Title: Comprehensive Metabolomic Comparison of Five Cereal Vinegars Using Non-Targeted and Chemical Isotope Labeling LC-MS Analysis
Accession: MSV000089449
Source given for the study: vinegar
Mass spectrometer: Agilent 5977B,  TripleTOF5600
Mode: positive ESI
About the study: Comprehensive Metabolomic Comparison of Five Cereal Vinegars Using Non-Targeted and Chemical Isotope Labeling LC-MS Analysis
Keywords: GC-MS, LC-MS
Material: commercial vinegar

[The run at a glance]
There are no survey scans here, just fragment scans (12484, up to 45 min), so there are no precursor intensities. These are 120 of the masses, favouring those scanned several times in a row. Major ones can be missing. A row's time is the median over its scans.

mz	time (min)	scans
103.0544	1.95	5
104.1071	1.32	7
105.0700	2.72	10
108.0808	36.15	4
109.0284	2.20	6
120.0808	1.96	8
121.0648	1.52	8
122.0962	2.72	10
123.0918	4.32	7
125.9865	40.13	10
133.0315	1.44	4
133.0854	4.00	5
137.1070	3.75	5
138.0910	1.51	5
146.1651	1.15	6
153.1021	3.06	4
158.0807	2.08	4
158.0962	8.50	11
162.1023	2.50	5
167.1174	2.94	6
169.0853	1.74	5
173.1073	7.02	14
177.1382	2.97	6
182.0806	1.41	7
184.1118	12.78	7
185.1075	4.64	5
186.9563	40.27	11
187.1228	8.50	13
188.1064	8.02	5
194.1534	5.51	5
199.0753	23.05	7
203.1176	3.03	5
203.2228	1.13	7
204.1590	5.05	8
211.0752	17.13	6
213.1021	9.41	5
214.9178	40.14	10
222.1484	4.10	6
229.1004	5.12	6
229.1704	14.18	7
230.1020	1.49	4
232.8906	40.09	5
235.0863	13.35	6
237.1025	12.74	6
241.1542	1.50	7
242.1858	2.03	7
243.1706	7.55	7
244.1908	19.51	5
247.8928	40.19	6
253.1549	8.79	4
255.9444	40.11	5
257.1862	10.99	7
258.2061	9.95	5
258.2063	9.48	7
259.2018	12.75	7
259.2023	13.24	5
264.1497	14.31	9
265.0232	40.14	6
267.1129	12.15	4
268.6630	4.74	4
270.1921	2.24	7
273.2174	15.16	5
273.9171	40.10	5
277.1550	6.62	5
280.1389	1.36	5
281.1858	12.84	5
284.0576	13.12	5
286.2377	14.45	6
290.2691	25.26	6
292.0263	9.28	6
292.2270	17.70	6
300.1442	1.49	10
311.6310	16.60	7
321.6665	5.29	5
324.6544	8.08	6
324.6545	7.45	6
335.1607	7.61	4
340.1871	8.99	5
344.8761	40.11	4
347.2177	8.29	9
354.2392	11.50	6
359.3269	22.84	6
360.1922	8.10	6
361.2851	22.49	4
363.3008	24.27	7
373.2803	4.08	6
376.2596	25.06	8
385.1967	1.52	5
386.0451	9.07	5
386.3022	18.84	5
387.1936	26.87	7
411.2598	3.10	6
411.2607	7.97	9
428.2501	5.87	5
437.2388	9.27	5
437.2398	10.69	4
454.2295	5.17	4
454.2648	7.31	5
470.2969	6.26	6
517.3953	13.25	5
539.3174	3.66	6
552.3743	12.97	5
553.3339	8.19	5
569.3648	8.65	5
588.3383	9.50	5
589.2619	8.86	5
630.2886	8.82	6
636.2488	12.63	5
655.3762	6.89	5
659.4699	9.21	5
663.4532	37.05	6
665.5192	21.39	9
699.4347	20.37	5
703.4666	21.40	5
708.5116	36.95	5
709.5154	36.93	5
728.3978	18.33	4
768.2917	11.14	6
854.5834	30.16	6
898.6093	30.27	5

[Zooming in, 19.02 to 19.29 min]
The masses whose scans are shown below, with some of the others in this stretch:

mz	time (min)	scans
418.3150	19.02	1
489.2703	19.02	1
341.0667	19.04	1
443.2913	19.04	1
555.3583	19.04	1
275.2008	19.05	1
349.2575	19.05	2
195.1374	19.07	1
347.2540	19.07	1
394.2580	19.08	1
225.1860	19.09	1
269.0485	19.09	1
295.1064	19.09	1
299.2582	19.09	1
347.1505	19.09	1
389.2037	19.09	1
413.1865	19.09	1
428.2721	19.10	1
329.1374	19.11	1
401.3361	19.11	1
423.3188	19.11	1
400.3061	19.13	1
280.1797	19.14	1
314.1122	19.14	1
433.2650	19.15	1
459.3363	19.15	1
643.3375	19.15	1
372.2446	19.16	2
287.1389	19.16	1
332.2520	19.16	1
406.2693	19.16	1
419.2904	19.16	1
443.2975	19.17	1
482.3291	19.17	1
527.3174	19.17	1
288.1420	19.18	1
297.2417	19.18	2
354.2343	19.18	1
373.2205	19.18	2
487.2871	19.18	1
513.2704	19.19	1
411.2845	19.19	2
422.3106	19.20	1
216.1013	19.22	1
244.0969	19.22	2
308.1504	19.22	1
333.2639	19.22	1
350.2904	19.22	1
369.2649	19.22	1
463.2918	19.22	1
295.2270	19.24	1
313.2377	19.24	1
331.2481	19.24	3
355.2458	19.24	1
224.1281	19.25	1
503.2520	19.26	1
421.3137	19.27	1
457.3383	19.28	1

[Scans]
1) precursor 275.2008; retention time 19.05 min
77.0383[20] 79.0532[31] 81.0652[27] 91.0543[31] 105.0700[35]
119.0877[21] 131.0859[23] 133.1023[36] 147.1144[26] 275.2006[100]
Composition C18H27O2+; not identified further.

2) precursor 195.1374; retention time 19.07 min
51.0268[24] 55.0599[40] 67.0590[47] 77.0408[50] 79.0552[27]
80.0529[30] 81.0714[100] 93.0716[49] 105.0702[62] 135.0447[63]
By mass alone: 105.0702 C8H9+, 79.0552 C6H7+.

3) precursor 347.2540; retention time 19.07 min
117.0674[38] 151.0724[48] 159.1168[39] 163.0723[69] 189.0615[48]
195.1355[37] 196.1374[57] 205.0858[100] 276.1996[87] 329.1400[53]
By mass alone: 159.1168 C12H15+.

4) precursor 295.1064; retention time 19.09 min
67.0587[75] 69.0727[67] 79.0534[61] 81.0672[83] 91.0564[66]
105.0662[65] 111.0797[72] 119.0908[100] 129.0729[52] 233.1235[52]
Unknown.

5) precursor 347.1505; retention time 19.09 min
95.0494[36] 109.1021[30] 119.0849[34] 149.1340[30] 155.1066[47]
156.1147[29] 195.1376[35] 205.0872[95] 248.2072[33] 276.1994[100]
Ion formula probably C19H23O6+. The call may need more than this one scan. Much of the strong signal is not assigned to this ion.

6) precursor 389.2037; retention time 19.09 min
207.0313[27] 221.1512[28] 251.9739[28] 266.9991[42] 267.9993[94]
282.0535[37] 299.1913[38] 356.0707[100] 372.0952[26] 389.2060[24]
Ion formula probably C19H30N2NaO5+. Another ion of the same compound would help confirm this. Much of the strong signal is not assigned to this ion.

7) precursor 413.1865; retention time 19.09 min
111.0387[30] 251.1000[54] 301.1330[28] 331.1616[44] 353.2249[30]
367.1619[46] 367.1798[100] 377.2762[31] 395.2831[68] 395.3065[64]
Ion formula probably C23H26FN2O4+.

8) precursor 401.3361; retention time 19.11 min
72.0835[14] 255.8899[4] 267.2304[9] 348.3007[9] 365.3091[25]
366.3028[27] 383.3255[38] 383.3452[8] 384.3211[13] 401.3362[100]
Ion formula probably C22H45N2O4+. The call may need more than this one scan.
Peak assignments:
- m/z 401.3362 C22H45N2O4+ (precursor)
- m/z 383.3255 C22H43N2O3+ loss of H2O
- m/z 366.3028 C22H40NO3+ loss of H2O + NH3
- m/z 267.2304 C17H31O2+

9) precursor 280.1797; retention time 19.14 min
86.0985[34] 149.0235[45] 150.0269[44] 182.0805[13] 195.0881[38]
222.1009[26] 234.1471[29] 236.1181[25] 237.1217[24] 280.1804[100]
Unassigned.

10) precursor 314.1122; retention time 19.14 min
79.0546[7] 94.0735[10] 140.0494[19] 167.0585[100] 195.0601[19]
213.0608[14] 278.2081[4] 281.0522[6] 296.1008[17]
Tentatively CC(O)C(NC(=O)c1cc2c(cn1)[nH]c1ccccc12)C(=O)O or a related isomer (C16H15N3O4, [M+H]+).
Candidates for C16H15N3O4 [M+H]+, with the chance of each:
- CC(O)C(NC(=O)c1cc2c(cn1)[nH]c1ccccc12)C(=O)O: 42%
- none of these: 58%
Peak assignments:
- m/z 296.1008 C16H14N3O3+ loss of H2O
- m/z 167.0585 C8H9NO3+•
- m/z 140.0494 C10H6N+
- m/z 79.0546 C6H7+

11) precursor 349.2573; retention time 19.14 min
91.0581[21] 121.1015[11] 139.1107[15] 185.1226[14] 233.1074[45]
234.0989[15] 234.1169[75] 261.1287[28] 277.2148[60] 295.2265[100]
Ion formula probably C18H37O6+.

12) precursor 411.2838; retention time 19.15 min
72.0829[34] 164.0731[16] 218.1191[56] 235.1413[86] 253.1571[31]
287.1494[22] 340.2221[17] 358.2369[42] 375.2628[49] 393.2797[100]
Ion formula probably C22H39N2O5+. This scan alone may not settle the call.
Peak assignments:
- m/z 375.2628 C22H35N2O3+ loss of 2 H2O
- m/z 358.2369 C22H32NO3+ loss of 2 H2O + NH3
- m/z 340.2221 C19H32O5+•
- m/z 218.1191 C13H16NO2+

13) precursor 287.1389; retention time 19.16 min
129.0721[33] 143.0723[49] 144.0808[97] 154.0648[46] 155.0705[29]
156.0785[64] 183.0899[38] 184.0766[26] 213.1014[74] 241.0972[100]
Ranked ion formulas (unconfirmed): C16H19N2O3+, score 0.78. Top candidate: [M+H]+ of C16H18N2O3. Under C16H19N2O3+: fragment formulas: 241.0972 C14H13N2O2+, 213.1014 C13H13N2O+, 184.0766 C12H10NO+, 155.0705 C8H11O3+, 154.0648 C11H8N+, 144.0808 C10H10N+. Precursor loses C2H6O to 241.0972.

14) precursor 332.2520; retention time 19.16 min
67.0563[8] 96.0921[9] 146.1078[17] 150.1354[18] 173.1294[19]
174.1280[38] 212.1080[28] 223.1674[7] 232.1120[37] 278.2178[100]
Ion formula probably C18H35O5+. What was isolated is the M+1 isotope of that ion.

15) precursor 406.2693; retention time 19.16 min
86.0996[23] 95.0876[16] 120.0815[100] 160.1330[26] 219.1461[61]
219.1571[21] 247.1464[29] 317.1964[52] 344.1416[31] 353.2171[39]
Ion formula probably C22H36N3O4+.
Peak assignments:
- m/z 317.1964 C19H27NO3+•
- m/z 247.1464 C19H19+
- m/z 160.1330 C8H18NO2+
- m/z 120.0815 C8H10N+

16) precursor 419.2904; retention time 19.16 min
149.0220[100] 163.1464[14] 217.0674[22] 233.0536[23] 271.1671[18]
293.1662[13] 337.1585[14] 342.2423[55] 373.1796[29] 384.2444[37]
Ion formula probably C24H39N2O4+.

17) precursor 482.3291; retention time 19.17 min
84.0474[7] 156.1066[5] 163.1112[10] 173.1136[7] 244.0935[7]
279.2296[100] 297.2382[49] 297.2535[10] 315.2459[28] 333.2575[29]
Ion formula probably C27H48NO4S+. The call may need more than this one scan.

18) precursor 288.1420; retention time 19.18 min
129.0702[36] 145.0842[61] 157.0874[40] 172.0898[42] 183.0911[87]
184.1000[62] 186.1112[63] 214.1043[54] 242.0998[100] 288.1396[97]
Composition C16H19N2O3+; not identified further. What was isolated is the M+1 isotope of that ion.

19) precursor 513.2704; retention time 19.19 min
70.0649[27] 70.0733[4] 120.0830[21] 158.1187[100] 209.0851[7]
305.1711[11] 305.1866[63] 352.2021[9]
By mass alone: 158.1187 C8H16NO2+, 70.0649 C4H8N+.

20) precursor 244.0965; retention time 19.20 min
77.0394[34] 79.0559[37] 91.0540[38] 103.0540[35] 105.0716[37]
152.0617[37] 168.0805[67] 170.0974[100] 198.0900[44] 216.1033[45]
Likely formula C14H13NO3 ([M+H]+, ion C14H14NO3+).
Candidates for C14H13NO3 [M+H]+, with the chance of each:
- 2-(2-formylpyrrol-1-yl)-3-phenylpropanoic acid, O=Cc1cccn1C(Cc1ccccc1)C(=O)O: 49%
- none of these: 51%
Peak assignments:
- m/z 216.1033 C13H14NO2+ loss of CO
- m/z 198.0900 C13H12NO+ loss of CH2O2
- m/z 170.0974 C12H12N+ loss of C2H2O3
- m/z 168.0805 C12H10N+ loss of C2H4O3
- m/z 152.0617 C12H8+•
- m/z 103.0540 C8H7+
- m/z 91.0540 C7H7+
- m/z 77.0394 C6H5+

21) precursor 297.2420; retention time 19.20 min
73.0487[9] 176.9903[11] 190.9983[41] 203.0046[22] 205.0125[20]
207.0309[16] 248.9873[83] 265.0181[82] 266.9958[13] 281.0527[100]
Reads as siloxane background ion.

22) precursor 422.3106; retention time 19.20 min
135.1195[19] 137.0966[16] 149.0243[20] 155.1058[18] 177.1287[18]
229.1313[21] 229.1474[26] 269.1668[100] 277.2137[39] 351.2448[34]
Unknown.

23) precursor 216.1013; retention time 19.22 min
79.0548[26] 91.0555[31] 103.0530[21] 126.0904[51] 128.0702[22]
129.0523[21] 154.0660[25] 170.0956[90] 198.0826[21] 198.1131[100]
Likely formula C13H13NO2 ([M+H]+, ion C13H14NO2+).

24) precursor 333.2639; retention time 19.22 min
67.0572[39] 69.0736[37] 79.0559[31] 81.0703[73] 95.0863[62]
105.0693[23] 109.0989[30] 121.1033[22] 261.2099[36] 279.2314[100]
Ranked ion formulas (unconfirmed): C18H37O5+, score 0.50. Top candidate: [M+H]+ of C18H36O5. Under C18H37O5+: peaks explained: 279.2314 C18H31O2+, 105.0693 C8H9+, 95.0863 C7H11+, 81.0703 C6H9+. Precursor loses 3 H2O to 279.2314.

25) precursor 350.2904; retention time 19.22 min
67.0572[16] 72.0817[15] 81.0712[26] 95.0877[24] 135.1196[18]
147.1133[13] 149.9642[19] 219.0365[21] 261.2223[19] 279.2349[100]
By mass alone: 72.0817 C4H10N+.

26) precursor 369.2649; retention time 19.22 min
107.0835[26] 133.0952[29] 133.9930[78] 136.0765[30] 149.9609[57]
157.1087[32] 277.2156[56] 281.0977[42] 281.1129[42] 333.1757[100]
By mass alone: 136.0765 C8H10NO+.

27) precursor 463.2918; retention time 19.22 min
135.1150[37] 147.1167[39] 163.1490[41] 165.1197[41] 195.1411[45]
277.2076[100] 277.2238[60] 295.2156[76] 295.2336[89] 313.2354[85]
By mass alone: 163.1490 C12H19+, 147.1167 C11H15+.

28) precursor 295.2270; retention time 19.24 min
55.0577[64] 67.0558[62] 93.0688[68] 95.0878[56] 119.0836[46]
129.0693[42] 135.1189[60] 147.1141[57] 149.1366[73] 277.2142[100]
Composition C18H31O3+; not identified further. Much of the strong signal is not assigned to this ion.

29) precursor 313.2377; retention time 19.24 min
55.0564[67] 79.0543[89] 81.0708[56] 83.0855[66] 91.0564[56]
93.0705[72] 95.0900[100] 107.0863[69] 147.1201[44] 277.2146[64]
Composition C18H33O4+; not identified further. Much of the strong signal is not assigned to this ion.

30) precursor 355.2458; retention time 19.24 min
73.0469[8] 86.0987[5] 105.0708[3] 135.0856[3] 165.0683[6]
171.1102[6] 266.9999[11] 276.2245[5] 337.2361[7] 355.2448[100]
Precursor loses H2O to 337.2361. By mass alone: 105.0708 C8H9+.

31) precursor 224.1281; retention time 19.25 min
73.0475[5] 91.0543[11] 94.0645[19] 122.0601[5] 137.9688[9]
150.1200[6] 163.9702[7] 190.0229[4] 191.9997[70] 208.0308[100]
Ion formula probably C12H18NO3+. The call may need more than this one scan. Much of the strong signal is not assigned to this ion.

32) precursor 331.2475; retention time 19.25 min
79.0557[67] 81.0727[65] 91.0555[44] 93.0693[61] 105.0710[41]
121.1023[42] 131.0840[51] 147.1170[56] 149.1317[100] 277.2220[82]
Composition C18H35O5+; not identified further. This scan alone may not settle the call. Much of the strong signal is not assigned to this ion.

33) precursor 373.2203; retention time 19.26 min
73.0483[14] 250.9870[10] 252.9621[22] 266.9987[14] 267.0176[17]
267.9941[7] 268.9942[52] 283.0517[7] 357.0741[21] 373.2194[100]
Not annotated.

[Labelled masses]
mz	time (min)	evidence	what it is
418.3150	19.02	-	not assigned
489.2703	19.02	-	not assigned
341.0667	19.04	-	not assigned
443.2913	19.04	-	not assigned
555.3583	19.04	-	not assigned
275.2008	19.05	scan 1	probably C18H27O2+
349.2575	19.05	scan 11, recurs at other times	tentatively C18H37O6+ (perhaps background, or a peak's tail)
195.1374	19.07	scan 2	not assigned
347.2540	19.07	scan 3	not assigned
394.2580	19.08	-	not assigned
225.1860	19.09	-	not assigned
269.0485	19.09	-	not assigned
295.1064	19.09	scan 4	not assigned
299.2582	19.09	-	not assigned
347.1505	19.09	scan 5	tentatively C19H23O6+ (the spectrum may be mixed)
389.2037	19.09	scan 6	tentatively C19H30N2NaO5+ (the spectrum may be mixed)
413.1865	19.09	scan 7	tentatively C23H26FN2O4+
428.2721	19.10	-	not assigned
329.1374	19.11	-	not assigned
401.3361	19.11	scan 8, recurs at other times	tentatively C22H45N2O4+ (perhaps background, or a peak's tail)
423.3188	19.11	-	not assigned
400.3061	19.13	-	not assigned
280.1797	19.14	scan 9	not assigned
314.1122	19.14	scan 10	tentatively CC(O)C(NC(=O)c1cc2c(cn1)[nH]c1ccccc12)C(=O)O or an isomer, C16H15N3O4 [M+H]+
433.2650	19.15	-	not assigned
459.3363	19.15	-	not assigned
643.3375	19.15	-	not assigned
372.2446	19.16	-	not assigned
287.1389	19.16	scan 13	not assigned
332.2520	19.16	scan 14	perhaps an isotope peak of C18H35O5+
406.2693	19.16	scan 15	tentatively C22H36N3O4+
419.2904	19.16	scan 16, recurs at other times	tentatively C24H39N2O4+ (perhaps background, or a peak's tail)
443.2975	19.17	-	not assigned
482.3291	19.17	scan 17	tentatively C27H48NO4S+
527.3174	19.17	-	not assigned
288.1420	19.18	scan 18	perhaps an isotope peak of C16H19N2O3+
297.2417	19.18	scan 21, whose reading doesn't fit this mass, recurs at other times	not assigned (perhaps background, or a peak's tail)
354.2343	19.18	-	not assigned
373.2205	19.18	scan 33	not assigned
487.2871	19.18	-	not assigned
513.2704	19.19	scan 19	not assigned
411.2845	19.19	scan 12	tentatively C22H39N2O5+
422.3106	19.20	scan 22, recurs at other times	not assigned (perhaps background, or a peak's tail)
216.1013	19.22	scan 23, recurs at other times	probably C13H13NO2 [M+H]+ (perhaps background, or a peak's tail)
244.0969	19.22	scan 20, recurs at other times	probably C14H13NO3 [M+H]+ (perhaps background, or a peak's tail)
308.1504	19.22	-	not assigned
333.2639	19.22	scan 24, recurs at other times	not assigned (perhaps background, or a peak's tail)
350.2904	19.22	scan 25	not assigned
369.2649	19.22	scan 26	not assigned
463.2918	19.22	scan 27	not assigned
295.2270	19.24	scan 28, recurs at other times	probably C18H31O3+ (the spectrum may be mixed) (perhaps background, or a peak's tail)
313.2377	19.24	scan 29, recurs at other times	probably C18H33O4+ (the spectrum may be mixed) (perhaps background, or a peak's tail)
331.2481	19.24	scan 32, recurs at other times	probably C18H35O5+ (the spectrum may be mixed) (perhaps background, or a peak's tail)
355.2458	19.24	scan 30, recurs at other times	not assigned (perhaps background, or a peak's tail)
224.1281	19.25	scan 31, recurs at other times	tentatively C12H18NO3+ (the spectrum may be mixed) (perhaps background, or a peak's tail)
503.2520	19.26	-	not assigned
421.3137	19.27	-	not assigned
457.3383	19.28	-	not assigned